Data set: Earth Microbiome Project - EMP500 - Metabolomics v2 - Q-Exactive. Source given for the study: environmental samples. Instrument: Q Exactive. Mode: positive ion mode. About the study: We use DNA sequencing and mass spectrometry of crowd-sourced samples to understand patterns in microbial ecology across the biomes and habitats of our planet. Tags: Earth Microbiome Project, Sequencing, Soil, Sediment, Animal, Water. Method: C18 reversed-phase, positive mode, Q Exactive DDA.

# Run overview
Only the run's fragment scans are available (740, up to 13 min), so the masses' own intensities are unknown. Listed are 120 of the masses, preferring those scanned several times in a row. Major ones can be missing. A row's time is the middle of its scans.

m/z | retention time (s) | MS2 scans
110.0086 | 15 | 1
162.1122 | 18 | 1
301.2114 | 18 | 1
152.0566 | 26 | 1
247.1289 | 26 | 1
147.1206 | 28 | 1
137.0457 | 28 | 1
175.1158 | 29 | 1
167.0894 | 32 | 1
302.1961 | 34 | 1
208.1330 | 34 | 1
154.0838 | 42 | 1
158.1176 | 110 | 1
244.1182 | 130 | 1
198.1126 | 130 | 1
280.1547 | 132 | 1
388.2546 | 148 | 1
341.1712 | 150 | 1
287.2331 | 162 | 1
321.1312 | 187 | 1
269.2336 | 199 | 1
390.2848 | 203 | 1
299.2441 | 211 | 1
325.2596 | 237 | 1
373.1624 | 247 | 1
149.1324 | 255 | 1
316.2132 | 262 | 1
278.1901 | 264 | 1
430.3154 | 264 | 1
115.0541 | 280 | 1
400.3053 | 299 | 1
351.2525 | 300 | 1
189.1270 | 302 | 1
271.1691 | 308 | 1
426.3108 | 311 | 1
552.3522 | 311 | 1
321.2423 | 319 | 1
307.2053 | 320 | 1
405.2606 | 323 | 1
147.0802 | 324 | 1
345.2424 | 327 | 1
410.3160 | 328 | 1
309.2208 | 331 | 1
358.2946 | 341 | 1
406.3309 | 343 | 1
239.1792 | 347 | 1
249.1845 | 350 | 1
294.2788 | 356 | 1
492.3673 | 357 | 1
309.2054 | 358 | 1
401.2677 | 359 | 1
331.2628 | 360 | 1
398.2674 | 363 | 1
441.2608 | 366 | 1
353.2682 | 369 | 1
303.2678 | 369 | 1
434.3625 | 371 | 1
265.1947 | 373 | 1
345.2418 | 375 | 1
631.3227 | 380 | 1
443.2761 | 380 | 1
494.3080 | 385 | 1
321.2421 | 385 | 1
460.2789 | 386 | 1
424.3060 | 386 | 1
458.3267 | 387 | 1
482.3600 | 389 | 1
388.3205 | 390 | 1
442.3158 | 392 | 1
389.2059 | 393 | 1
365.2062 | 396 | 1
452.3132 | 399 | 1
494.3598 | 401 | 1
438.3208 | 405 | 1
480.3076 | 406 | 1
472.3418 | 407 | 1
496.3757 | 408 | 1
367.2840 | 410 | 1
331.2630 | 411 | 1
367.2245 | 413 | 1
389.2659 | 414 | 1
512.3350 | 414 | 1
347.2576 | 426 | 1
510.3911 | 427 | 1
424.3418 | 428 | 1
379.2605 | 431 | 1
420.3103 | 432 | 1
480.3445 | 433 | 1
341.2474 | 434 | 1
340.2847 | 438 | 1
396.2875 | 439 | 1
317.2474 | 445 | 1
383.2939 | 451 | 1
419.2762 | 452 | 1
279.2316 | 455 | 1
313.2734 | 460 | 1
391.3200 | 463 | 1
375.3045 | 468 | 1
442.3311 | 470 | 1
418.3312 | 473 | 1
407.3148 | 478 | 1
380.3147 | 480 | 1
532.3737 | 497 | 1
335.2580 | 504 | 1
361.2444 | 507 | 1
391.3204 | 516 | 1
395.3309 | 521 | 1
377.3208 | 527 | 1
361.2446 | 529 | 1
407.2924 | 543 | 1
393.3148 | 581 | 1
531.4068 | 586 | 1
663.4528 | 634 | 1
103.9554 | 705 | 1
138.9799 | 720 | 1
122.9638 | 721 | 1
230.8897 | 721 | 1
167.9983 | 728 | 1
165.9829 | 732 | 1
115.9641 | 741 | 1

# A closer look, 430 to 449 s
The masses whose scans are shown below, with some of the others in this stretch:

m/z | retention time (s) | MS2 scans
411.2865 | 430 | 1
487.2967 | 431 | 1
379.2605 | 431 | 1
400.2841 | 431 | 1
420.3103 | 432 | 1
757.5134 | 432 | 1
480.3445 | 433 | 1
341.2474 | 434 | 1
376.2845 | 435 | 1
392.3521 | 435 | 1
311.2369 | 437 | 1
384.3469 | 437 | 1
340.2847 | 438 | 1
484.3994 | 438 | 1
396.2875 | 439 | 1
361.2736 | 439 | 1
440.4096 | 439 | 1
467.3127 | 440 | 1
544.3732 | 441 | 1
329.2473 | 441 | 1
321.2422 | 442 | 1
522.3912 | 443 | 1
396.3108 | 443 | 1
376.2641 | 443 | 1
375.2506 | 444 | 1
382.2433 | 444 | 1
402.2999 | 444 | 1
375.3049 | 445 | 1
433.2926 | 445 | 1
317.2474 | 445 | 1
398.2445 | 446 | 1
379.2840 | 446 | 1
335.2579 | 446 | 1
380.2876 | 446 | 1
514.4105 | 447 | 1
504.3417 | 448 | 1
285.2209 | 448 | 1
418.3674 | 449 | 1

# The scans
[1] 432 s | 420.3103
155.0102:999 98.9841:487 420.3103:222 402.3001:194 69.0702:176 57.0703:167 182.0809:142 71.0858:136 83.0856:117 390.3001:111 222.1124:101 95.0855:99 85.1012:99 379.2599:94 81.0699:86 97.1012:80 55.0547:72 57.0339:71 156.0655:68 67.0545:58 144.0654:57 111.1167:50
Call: Mass differences fit H2O to 402.3001, CH2O to 390.3001. Tentative composition C25H42NO4+. Much of the strong signal is not assigned to this ion.

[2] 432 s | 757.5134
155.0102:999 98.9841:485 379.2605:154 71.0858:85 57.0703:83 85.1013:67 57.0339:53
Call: Fragments with one fitting formula: 85.1013 C6H13+, 71.0858 C5H11+, 57.0703 C4H9+, 57.0339 C3H5O+. Tentative formulas, best first: C43H75NaO7P+ 0.17.

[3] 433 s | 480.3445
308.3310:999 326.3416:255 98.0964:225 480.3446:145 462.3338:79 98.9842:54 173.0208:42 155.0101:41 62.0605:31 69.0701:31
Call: Assigned product ions: 462.3338 C24H49NO5P+, 326.3416 C21H44NO+, 308.3310 C21H42N+, 98.0964 C6H12N+. Likely the lipid LPE O-19:1 (C24H50NO6P, [M+H]+).

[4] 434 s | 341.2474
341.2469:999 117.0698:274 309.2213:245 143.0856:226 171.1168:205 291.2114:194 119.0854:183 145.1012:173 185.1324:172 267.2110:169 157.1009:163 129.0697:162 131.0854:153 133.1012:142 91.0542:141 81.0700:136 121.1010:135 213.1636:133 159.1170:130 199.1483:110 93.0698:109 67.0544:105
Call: Assigned product ions: 309.2213 C22H29O+, 291.2114 C22H27+, 171.1168 C13H15+, 143.0856 C11H11+, 119.0854 C9H11+, 117.0698 C9H9+. Ion formula C23H33O2+; adduct and structure open.

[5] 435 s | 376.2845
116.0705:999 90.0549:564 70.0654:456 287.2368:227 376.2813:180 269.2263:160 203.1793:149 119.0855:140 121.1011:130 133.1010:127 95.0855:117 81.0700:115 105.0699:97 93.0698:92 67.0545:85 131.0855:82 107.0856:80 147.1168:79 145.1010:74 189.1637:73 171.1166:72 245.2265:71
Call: A weak lead: FA 20:4 amide of alanine, C23H37NO3, [M+H]+.

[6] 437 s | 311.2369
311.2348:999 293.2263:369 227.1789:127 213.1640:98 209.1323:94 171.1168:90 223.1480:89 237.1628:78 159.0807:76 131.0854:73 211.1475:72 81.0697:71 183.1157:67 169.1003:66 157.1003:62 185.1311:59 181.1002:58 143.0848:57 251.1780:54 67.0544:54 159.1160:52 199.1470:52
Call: Mass differences fit H2O to 293.2263. Fragments with one fitting formula: 171.1168 C13H15+, 131.0854 C10H11+, 81.0697 C6H9+, 67.0544 C5H7+. Tentative formulas, best first: C22H31O+ 0.93.

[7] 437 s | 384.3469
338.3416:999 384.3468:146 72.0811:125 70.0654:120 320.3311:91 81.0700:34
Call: Peaks explained: 338.3416 C22H44NO+, 320.3311 C22H42N+, 72.0811 C4H10N+, 70.0654 C4H8N+. Ion C23H46NO3+, likely [M+H]+ of C23H45NO3; structure open. Likely class: Carboxylic acids and derivatives.

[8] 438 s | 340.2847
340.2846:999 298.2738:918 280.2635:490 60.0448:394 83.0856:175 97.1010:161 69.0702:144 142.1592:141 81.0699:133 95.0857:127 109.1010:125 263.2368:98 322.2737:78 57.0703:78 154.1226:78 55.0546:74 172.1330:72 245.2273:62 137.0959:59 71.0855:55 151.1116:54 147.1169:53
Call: Fragment formulas: 298.2738 C18H36NO2+, 280.2635 C18H34NO+, 97.1010 C7H13+, 83.0856 C6H11+, 69.0702 C5H9+, 60.0448 C2H6NO+. Ion C20H38NO3+, likely [M+H]+ of C20H37NO3; structure open. Likely class: Fatty Acyls.

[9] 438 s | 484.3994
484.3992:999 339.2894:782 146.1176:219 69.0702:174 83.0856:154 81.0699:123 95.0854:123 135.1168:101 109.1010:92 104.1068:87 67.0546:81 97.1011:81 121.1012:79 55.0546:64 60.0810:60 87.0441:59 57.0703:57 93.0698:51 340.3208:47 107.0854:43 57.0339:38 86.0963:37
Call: Tentative composition C28H54NO5+.

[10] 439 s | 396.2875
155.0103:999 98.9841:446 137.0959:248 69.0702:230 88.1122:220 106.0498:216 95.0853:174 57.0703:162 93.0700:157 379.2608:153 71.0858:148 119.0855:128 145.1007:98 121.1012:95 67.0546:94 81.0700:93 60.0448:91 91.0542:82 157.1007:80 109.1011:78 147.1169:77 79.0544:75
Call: Mass differences fit NH3 to 379.2608. Ion formula C19H43NO5P+; adduct and structure open. A better scan would help confirm this.

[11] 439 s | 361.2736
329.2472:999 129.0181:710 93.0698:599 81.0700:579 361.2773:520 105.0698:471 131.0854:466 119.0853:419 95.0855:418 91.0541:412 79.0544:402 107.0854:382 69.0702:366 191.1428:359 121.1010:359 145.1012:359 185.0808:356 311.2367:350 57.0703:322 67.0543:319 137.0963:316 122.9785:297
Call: Assigned product ions: 329.2472 C22H33O2+, 93.0698 C7H9+. Ion formula C23H37O3+; adduct and structure open.

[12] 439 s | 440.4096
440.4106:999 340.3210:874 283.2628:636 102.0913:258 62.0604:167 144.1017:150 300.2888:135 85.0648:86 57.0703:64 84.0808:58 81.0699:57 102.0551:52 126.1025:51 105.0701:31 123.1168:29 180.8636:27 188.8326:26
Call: Fragment formulas: 340.3210 C21H42NO2+, 283.2628 C18H35O2+, 102.0913 C5H12NO+. Ion C27H54NO3+, likely [M+H]+ of C27H53NO3; structure open. Likely class: Fatty Acyls.
Structure candidates for C27H53NO3 [M+H]+, most likely first:
CCCCCCCCCCCCCCCC(=O)OCCN1C(C)(C)CC(O)CC1(C)C (in silico): 0.20
other: 0.80

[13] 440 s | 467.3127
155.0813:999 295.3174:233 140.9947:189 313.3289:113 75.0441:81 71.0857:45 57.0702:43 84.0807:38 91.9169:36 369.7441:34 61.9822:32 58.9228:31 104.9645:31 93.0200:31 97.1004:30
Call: Tentative composition C28H44NaO4+. Another ion of the same compound would help confirm this. Much of the strong signal is not assigned to this ion.

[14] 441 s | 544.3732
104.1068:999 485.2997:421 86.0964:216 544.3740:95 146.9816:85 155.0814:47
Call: Mass differences fit C3H9N to 485.2997. Likely the lipid LPC O-19:1 (C27H56NO6P, [M+Na]+).

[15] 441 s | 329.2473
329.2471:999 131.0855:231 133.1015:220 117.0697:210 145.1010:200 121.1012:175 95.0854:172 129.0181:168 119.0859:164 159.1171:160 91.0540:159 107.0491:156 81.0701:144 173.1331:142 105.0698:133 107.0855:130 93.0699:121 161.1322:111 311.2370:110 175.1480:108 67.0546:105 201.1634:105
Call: Assigned ions: 145.1010 C11H13+, 133.1015 C10H13+, 131.0855 C10H11+, 121.1012 C9H13+, 117.0697 C9H9+, 95.0854 C7H11+. Lipid FA 22:6 (C22H32O2, [M+H]+), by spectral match. The chain is known only by its carbons and double bonds. (fatty acid)

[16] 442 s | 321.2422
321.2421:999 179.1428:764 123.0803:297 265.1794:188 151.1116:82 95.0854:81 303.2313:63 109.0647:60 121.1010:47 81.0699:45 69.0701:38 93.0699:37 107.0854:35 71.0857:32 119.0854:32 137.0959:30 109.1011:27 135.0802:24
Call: Ion formula C20H33O3+; adduct and structure open.

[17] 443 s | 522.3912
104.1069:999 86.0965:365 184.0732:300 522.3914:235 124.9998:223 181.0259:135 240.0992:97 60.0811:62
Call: Appears at about the same time as scan 14, and together they fit one molecule, C27H56NO6P, as [M+Na]+ there and [M+H]+ here. Assigned product ions: 104.1069 C5H14NO+, 86.0965 C5H12N+. Lipid LPC O-19:1 (C27H56NO6P, [M+H]+); chains and positions are not fixed.

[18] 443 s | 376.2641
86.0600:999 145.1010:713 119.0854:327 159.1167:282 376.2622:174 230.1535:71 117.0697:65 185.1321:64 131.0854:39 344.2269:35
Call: Tentative composition C26H34NO+.

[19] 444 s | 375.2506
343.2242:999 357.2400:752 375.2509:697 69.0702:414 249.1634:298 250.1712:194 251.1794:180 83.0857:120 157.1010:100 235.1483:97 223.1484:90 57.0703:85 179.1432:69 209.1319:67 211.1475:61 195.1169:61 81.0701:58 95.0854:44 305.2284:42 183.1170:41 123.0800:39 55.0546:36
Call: Mass differences fit H2O to 357.2400, CH4O to 343.2242. Assigned product ions: 357.2400 C21H34NaO3+, 343.2242 C20H32NaO3+, 69.0702 C5H9+. Ion C21H36NaO4+, likely [M+Na]+ of C21H36O4; structure open.

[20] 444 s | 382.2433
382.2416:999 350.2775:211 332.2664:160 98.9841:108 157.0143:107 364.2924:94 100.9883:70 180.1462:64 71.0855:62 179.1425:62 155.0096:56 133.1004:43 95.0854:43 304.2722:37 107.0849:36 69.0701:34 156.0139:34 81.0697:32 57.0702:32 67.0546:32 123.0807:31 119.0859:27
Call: Fragments with one fitting formula: 95.0854 C7H11+, 81.0697 C6H9+, 71.0855 C5H11+, 69.0701 C5H9+, 57.0702 C4H9+.

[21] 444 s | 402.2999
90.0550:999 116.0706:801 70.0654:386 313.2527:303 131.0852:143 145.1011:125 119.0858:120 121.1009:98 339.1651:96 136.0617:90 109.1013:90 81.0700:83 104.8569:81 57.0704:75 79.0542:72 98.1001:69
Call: A weak lead: FA 22:5 amide of alanine, C25H39NO3, [M+H]+.

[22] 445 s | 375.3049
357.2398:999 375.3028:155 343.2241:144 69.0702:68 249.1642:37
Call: Ion formula C28H39+; adduct and structure open. A better scan would help confirm this. Much of the strong signal is not assigned to this ion.

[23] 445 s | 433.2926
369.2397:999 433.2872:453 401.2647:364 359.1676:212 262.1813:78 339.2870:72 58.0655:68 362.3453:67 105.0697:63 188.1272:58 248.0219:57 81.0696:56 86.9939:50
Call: Fragments with one fitting formula: 105.0697 C8H9+, 81.0696 C6H9+, 58.0655 C3H8N+. Tentative formulas, best first: C24H42NaO5+ 0.28.

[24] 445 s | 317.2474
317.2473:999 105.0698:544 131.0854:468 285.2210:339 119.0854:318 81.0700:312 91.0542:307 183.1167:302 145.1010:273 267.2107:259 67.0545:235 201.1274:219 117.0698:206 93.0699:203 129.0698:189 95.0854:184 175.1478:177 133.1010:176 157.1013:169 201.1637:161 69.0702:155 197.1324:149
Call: Assigned ions: 285.2210 C20H29O+, 131.0854 C10H11+, 119.0854 C9H11+, 105.0698 C8H9+, 91.0542 C7H7+, 81.0700 C6H9+. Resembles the [M+H-H2O]+ spectrum of FA 20:4;O (m/z 303.2319); the precursor differs by +CH2. 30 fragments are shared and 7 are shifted. That gives C21H33O2+. Most simply one more CH2 (methylated form or homolog), position undetermined. Treat the relationship as a lead only.

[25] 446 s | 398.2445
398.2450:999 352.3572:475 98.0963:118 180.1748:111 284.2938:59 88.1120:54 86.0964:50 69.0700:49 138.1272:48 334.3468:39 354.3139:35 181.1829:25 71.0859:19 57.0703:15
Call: Fragments with one fitting formula: 138.1272 C9H16N+, 98.0963 C6H12N+, 88.1120 C5H14N+, 86.0964 C5H12N+, 69.0700 C5H9+.

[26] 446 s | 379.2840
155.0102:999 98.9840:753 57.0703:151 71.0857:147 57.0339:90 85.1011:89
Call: Ion formula C23H39O4+; adduct and structure open. A better scan would help confirm this. Much of the strong signal is not assigned to this ion.

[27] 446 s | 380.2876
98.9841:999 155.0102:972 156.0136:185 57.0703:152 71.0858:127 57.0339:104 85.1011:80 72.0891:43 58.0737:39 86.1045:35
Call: Tentative composition C23H39O4+. What was isolated is the M+1 isotope of that ion.

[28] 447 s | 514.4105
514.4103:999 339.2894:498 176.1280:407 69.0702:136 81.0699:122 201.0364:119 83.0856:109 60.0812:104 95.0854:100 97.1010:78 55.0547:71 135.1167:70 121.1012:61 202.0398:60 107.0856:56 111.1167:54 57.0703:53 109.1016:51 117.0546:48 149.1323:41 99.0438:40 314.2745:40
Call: Tentative formulas, best first: C29H56NO6+ 0.83. If C29H56NO6+: fragments: 339.2894 C21H39O3+, 176.1280 C8H18NO3+.

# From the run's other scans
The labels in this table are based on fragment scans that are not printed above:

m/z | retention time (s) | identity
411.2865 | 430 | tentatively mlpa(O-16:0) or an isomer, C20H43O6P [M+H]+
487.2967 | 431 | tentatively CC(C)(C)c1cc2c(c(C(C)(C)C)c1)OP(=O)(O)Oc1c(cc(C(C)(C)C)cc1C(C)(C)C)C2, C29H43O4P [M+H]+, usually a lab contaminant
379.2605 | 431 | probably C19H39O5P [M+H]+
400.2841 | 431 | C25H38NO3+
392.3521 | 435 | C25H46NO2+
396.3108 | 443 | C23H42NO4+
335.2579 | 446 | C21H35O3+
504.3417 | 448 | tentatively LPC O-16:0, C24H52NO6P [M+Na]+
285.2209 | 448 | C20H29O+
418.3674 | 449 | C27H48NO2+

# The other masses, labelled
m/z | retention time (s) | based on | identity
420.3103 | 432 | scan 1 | tentatively C25H42NO4+ (the spectrum may be mixed)
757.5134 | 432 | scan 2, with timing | probably [2M+H]+ of the molecule that gives 379.2605 (C19H39O5P)
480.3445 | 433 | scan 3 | likely LPE O-19:1, C24H50NO6P [M+H]+
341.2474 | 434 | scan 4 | C23H33O2+
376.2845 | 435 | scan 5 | tentatively FA 20:4 amide of alanine, C23H37NO3 [M+H]+
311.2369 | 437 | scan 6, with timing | probably [M+H-H2O]+ of the molecule that gives 329.2473 (putatively FA 22:6)
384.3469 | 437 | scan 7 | probably C23H45NO3 [M+H]+
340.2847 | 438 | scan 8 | probably C20H37NO3 [M+H]+
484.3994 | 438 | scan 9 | tentatively C28H54NO5+
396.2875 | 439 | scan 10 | probably C19H43NO5P+
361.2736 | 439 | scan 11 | C23H37O3+
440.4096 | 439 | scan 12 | probably C27H53NO3 [M+H]+
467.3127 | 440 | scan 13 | tentatively C28H44NaO4+ (the spectrum may be mixed)
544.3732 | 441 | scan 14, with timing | probably [M+Na]+ of the molecule that gives 522.3912 (LPC O-19:1)
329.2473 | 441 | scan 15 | putatively FA 22:6, C22H32O2 [M+H]+
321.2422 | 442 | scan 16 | C20H33O3+
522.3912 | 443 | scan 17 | LPC O-19:1, C27H56NO6P [M+H]+
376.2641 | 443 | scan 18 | tentatively C26H34NO+
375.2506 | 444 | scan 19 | probably C21H36O4 [M+Na]+
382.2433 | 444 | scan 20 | no label
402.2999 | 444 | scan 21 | tentatively FA 22:5 amide of alanine, C25H39NO3 [M+H]+
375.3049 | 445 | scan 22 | probably C28H39+ (the spectrum may be mixed)
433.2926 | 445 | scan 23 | no label
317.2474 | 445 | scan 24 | C21H33O2+
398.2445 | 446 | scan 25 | no label
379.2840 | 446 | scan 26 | probably C23H39O4+ (the spectrum may be mixed)
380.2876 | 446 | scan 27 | perhaps an isotope peak of C23H39O4+
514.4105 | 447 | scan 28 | no label

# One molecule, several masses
- At 431 s, 2 masses probably come from one molecule, C19H39O5P: 379.2605 [M+H]+ and 757.5134 [2M+H]+.
- At 441 s, 2 masses probably come from one molecule, putatively FA 22:6 (C22H32O2): 329.2473 [M+H]+ and 311.2369 [M+H-H2O]+.
- At 443 s, 2 masses probably come from one molecule, LPC O-19:1 (C27H56NO6P): 522.3912 [M+H]+ and 544.3732 [M+Na]+.